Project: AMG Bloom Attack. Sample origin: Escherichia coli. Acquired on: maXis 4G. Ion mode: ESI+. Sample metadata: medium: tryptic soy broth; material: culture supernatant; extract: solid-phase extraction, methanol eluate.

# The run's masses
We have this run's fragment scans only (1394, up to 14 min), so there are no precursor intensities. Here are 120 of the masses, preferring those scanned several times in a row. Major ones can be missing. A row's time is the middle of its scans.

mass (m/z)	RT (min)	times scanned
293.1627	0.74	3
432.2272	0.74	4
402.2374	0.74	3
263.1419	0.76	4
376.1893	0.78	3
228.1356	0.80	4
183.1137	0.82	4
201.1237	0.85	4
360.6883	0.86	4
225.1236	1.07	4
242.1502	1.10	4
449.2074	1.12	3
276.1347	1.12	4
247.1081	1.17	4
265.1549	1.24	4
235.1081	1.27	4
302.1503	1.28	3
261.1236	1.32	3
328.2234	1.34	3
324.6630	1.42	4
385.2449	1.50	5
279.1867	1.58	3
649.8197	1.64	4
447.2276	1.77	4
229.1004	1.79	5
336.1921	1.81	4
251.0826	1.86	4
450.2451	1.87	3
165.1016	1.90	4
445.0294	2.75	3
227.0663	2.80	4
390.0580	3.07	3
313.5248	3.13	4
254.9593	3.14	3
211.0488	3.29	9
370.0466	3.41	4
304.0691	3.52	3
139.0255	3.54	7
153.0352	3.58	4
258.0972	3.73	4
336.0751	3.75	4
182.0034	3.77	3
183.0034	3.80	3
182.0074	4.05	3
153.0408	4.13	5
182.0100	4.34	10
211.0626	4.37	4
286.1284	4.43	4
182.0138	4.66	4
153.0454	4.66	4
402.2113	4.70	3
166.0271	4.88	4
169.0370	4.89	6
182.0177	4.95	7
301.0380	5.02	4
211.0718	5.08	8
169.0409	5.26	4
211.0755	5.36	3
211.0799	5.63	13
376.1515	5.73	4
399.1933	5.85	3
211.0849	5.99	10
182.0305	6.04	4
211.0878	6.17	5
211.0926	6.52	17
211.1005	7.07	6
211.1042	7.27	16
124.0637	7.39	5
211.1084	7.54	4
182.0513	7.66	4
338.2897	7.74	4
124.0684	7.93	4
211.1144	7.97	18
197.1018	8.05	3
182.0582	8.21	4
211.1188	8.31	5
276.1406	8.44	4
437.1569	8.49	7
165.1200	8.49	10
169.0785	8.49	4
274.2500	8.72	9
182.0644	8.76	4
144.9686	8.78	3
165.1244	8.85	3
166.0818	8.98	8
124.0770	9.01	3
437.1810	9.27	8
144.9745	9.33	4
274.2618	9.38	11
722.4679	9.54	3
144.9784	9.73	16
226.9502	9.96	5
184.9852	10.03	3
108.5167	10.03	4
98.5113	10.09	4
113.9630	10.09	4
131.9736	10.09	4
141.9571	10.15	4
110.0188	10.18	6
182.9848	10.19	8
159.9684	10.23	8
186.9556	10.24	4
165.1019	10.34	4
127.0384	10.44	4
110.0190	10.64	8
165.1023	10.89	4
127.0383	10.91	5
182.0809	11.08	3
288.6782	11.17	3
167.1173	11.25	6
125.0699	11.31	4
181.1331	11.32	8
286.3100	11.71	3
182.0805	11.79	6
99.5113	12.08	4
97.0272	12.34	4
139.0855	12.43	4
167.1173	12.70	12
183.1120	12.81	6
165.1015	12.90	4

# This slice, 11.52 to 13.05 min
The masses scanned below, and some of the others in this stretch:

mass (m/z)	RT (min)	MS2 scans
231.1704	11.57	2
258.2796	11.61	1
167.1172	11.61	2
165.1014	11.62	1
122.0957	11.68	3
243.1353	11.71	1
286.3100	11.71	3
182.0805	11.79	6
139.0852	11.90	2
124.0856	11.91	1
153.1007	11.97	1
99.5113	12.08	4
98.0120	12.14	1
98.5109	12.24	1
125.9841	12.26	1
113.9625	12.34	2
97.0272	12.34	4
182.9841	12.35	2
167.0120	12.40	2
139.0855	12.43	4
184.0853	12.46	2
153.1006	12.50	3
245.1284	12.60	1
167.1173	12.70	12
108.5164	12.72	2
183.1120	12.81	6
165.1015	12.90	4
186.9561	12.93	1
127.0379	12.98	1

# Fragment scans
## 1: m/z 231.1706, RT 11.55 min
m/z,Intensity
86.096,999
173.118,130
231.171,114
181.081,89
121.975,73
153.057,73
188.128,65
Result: Ion C11H23N2O3+, likely [M+H]+ of C11H22N2O3; structure open. Class: Carboxylic acids and derivatives. This scan alone may not settle the call.
Peak formulas, by exact mass: 86.096 C5H12N+ loss of C6H11NO3 | 173.118 C9H17O3+ loss of C2H6N2 | 188.128 C9H18NO3+ loss of C2H5N | 231.171 C11H23N2O3+ precursor
Structure candidates for C11H22N2O3 [M+H]+, most likely first: Leucylvaline, CC(C)CC(N)C(=O)NC(C(=O)O)C(C)C, p=12% | H-Ile-Val-OH, CCC(C)C(N)C(=O)NC(C(=O)O)C(C)C, p=3% | none of these, p=85%

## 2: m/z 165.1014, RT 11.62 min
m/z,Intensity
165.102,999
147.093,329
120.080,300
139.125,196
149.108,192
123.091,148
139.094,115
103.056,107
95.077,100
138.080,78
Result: Ion C9H13N2O+, likely [M+H]+ of C9H12N2O; structure open.
Peak formulas, by exact mass: 120.080 C8H10N+ loss of CH3NO | 123.091 C7H11N2+ loss of C2H2O | 147.093 C9H11N2+ loss of H2O | 165.102 C9H13N2O+ precursor

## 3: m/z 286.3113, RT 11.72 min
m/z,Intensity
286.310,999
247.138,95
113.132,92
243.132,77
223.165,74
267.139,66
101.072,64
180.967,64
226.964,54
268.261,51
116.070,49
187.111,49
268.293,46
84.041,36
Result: Tentative composition C18H40NO+. This scan alone may not settle the call.

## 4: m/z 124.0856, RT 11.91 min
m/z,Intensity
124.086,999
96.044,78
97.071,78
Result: Tentative composition C6H10N3+.

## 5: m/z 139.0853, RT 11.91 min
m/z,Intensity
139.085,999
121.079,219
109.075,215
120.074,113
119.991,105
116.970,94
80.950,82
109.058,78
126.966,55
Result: Ion formula C7H11N2O+; adduct and structure open. This scan alone may not settle the call.

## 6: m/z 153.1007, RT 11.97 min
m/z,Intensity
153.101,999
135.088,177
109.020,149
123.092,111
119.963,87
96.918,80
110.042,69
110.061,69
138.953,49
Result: Ion formula C8H13N2O+; adduct and structure open. This scan alone may not settle the call.

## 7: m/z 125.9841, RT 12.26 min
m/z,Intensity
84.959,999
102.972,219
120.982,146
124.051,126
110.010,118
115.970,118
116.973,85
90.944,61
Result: Probably not a sample metabolite as such: calcium adduct ion, CaC3H4NO2+.

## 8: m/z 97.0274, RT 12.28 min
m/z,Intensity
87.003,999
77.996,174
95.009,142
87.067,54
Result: Tentative composition C5H5O2+. This scan alone may not settle the call. Much of the strong signal is not assigned to this ion.

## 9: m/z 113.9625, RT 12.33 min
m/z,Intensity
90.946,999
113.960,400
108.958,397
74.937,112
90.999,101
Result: Probably not a sample metabolite as such: iron adduct ion, FeC2H4NO+. This scan alone may not settle the call.

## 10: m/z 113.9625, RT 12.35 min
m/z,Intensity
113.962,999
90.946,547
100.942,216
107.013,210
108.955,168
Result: Probably not a sample metabolite as such: iron adduct ion, FeC2H4NO+. This scan alone may not settle the call.

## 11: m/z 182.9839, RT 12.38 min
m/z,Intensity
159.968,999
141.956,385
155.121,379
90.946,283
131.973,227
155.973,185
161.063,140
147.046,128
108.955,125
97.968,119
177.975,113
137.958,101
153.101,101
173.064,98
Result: Reads as inorganic or metal-containing ion. This scan alone may not settle the call.

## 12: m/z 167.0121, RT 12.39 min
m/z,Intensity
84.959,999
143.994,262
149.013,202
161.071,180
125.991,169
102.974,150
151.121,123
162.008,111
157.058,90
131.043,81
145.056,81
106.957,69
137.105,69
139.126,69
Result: Probably not a sample metabolite as such: calcium adduct ion, CaC5H7N2O2+. This scan alone may not settle the call.

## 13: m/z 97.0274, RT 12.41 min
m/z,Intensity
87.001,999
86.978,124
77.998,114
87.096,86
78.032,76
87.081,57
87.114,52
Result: Tentative composition C5H5O2+. This scan alone may not settle the call.

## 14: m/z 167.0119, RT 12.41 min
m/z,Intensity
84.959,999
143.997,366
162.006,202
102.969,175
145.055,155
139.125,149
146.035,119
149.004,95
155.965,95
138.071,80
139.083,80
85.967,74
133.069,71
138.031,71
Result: Probably not a sample metabolite as such: calcium adduct ion, CaC5H7N2O2+. This scan alone may not settle the call.

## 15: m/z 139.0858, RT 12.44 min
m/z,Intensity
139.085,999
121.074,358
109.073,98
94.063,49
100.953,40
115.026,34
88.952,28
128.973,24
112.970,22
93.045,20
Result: Ion C7H11N2O+, likely [M+H]+ of C7H10N2O; structure open. This scan alone may not settle the call.
Peak formulas, by exact mass: 93.045 C5H5N2+ loss of C2H6O | 94.063 C6H8N+ loss of CH3NO | 121.074 C7H9N2+ loss of H2O | 139.085 C7H11N2O+ precursor

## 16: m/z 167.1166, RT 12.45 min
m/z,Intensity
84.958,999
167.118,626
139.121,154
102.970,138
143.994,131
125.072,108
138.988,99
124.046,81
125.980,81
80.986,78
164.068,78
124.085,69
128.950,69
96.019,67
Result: Losses from the precursor: CO to 139.121.

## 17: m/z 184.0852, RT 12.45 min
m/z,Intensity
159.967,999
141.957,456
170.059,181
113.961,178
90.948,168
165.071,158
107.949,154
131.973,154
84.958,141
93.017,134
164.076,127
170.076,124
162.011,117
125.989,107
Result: Reads as inorganic or metal-containing ion. This scan alone may not settle the call.

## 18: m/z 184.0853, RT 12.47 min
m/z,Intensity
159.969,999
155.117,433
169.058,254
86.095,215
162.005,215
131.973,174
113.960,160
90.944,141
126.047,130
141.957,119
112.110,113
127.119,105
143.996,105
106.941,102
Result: Reads as inorganic or metal-containing ion. This scan alone may not settle the call.

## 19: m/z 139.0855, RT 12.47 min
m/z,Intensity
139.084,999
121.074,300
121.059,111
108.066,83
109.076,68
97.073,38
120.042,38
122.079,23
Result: Losses from the precursor: H2O to 121.074, CH2O to 109.076.

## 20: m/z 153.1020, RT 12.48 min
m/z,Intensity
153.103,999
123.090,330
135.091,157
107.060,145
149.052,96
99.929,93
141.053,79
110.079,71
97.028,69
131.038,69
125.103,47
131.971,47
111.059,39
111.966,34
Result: Ion C8H13N2O+, likely [M+H]+ of C8H12N2O; structure open.

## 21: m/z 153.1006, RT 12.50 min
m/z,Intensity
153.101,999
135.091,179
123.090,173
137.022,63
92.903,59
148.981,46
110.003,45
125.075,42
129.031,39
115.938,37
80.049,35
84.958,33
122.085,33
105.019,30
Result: Ion formula C8H13N2O+; adduct and structure open. This scan alone may not settle the call.

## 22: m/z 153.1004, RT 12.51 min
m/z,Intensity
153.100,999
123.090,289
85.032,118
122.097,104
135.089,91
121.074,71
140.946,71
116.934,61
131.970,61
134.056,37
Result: Losses from the precursor: H2O to 135.089, CH2O to 123.090, CH4O to 121.074.

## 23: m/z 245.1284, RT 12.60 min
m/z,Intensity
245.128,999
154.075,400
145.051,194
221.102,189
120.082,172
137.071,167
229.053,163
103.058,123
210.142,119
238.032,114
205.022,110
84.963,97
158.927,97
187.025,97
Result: Tentative composition C14H17N2O2+.

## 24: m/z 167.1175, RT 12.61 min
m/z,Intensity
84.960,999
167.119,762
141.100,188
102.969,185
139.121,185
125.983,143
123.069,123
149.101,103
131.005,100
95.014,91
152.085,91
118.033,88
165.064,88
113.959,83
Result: Tentative composition C9H15N2O+. This scan alone may not settle the call. Much of the strong signal is not assigned to this ion.

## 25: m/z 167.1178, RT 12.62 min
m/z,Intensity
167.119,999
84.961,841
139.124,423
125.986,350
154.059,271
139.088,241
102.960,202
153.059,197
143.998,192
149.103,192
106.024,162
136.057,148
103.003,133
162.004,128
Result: Tentative composition C9H15N2O+. This scan alone may not settle the call. Much of the strong signal is not assigned to this ion.

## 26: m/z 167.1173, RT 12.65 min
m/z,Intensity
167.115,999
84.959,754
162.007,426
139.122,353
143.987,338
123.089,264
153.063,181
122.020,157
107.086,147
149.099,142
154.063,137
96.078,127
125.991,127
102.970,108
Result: Losses from the precursor: CO to 139.122. Small ions: 107.086 C8H11+.

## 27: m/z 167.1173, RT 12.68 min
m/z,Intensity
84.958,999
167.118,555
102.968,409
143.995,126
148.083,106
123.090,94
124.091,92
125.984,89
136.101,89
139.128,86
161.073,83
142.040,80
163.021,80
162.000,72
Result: Tentative composition C9H15N2O+. This scan alone may not settle the call. Much of the strong signal is not assigned to this ion.

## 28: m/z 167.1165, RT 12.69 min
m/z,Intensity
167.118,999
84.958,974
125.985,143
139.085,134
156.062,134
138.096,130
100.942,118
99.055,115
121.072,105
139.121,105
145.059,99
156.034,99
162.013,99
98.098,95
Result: Tentative composition C9H15N2O+. This scan alone may not settle the call. Much of the strong signal is not assigned to this ion.

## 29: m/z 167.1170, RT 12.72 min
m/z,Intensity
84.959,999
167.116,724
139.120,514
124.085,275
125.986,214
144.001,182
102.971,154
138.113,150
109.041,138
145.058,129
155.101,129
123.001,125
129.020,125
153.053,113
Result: Tentative composition C9H15N2O+. This scan alone may not settle the call. Much of the strong signal is not assigned to this ion.

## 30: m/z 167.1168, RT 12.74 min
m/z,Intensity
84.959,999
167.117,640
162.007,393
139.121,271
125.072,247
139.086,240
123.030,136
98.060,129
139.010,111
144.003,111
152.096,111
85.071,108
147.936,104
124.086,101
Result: Tentative composition C9H15N2O+. This scan alone may not settle the call.

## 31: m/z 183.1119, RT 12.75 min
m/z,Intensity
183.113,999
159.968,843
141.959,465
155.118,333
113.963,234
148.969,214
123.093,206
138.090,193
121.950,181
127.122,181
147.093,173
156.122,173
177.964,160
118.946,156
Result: Tentative composition C9H15N2O2+. This scan alone may not settle the call. Much of the strong signal is not assigned to this ion.

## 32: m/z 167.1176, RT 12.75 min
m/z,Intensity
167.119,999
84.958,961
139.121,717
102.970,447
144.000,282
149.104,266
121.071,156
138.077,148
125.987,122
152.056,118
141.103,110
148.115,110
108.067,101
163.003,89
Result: Tentative composition C9H15N2O+. This scan alone may not settle the call.

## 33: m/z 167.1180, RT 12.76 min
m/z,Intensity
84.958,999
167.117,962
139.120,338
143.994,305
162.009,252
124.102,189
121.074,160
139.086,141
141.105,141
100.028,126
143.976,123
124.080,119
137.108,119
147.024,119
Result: Tentative composition C9H15N2O+. This scan alone may not settle the call. Much of the strong signal is not assigned to this ion.

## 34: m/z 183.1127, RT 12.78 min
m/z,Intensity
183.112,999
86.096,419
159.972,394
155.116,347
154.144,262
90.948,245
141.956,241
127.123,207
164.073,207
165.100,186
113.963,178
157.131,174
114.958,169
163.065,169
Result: Tentative composition C9H15N2O2+. Much of the strong signal is not assigned to this ion.

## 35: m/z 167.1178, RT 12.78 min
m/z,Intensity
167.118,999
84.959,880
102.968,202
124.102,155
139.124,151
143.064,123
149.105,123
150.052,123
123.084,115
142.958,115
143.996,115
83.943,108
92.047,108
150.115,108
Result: Tentative composition C9H15N2O+. This scan alone may not settle the call. Much of the strong signal is not assigned to this ion.

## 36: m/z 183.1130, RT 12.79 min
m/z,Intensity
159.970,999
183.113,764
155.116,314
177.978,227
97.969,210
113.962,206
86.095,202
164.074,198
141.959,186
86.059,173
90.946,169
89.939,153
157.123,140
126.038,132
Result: Tentative composition C9H15N2O2+. This scan alone may not settle the call. Much of the strong signal is not assigned to this ion.

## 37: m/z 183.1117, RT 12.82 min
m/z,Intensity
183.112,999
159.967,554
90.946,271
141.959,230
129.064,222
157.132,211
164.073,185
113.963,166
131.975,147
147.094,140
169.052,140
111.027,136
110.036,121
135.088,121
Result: Tentative composition C9H15N2O2+. This scan alone may not settle the call. Much of the strong signal is not assigned to this ion.

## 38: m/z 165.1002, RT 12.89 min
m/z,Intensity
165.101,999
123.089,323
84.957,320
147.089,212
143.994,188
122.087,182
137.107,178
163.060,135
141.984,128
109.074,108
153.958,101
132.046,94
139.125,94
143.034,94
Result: Losses from the precursor: H2O to 147.089, C2H2O to 123.089.

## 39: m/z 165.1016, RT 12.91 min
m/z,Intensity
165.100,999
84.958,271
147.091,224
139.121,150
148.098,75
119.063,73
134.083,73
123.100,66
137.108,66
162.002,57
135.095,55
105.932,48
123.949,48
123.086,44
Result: Tentative composition C9H13N2O+. This scan alone may not settle the call.

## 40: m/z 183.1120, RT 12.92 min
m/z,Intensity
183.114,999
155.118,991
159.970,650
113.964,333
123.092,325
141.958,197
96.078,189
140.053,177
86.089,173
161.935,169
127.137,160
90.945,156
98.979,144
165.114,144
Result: Tentative composition C9H15N2O2+. This scan alone may not settle the call. Much of the strong signal is not assigned to this ion.

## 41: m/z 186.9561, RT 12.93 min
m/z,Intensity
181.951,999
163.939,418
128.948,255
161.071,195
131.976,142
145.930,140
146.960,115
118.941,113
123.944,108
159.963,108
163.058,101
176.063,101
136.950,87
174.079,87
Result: Reads as inorganic or metal-containing ion. This scan alone may not settle the call.

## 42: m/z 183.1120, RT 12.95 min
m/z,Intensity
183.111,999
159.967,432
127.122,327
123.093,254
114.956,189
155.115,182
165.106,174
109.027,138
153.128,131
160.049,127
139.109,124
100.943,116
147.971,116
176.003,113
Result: Tentative composition C9H15N2O2+. This scan alone may not settle the call. Much of the strong signal is not assigned to this ion.

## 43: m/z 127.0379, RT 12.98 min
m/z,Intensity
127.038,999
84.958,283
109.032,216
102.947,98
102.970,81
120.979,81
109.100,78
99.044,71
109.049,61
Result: Tentative composition C6H7O3+.

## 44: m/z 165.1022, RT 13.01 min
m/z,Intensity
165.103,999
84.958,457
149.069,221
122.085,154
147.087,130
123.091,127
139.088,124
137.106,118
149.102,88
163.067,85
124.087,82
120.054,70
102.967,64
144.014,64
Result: Tentative composition C9H13N2O+.

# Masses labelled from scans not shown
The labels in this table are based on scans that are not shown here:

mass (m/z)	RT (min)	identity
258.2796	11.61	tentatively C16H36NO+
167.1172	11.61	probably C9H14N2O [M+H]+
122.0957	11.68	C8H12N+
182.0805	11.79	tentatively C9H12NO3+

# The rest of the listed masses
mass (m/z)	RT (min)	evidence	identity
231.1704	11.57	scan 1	probably C11H22N2O3 [M+H]+
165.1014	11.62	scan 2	probably C9H12N2O [M+H]+
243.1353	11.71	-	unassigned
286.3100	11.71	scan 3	tentatively C18H40NO+
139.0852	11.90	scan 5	probably C7H11N2O+
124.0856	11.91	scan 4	tentatively C6H10N3+
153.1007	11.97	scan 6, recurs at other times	probably C8H13N2O+ (perhaps background, or a peak's tail)
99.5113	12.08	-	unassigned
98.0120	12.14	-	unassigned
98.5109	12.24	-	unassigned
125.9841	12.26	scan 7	probably a calcium adduct ion
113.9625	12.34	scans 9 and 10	probably an iron adduct ion
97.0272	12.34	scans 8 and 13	tentatively C5H5O2+ (the spectrum may be mixed)
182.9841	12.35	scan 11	probably an inorganic or metal-containing ion
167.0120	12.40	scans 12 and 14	probably a calcium adduct ion
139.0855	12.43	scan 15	probably C7H10N2O [M+H]+
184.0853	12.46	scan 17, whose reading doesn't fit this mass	unassigned
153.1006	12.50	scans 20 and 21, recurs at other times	probably C8H12N2O [M+H]+ (perhaps background, or a peak's tail)
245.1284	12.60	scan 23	tentatively C14H17N2O2+
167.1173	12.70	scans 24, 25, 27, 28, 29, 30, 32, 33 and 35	tentatively C9H15N2O+ (the spectrum may be mixed)
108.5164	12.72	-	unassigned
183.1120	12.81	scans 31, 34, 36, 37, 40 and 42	tentatively C9H15N2O2+ (the spectrum may be mixed)
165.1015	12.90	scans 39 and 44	tentatively C9H13N2O+
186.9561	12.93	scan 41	probably an inorganic or metal-containing ion
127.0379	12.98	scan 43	tentatively C6H7O3+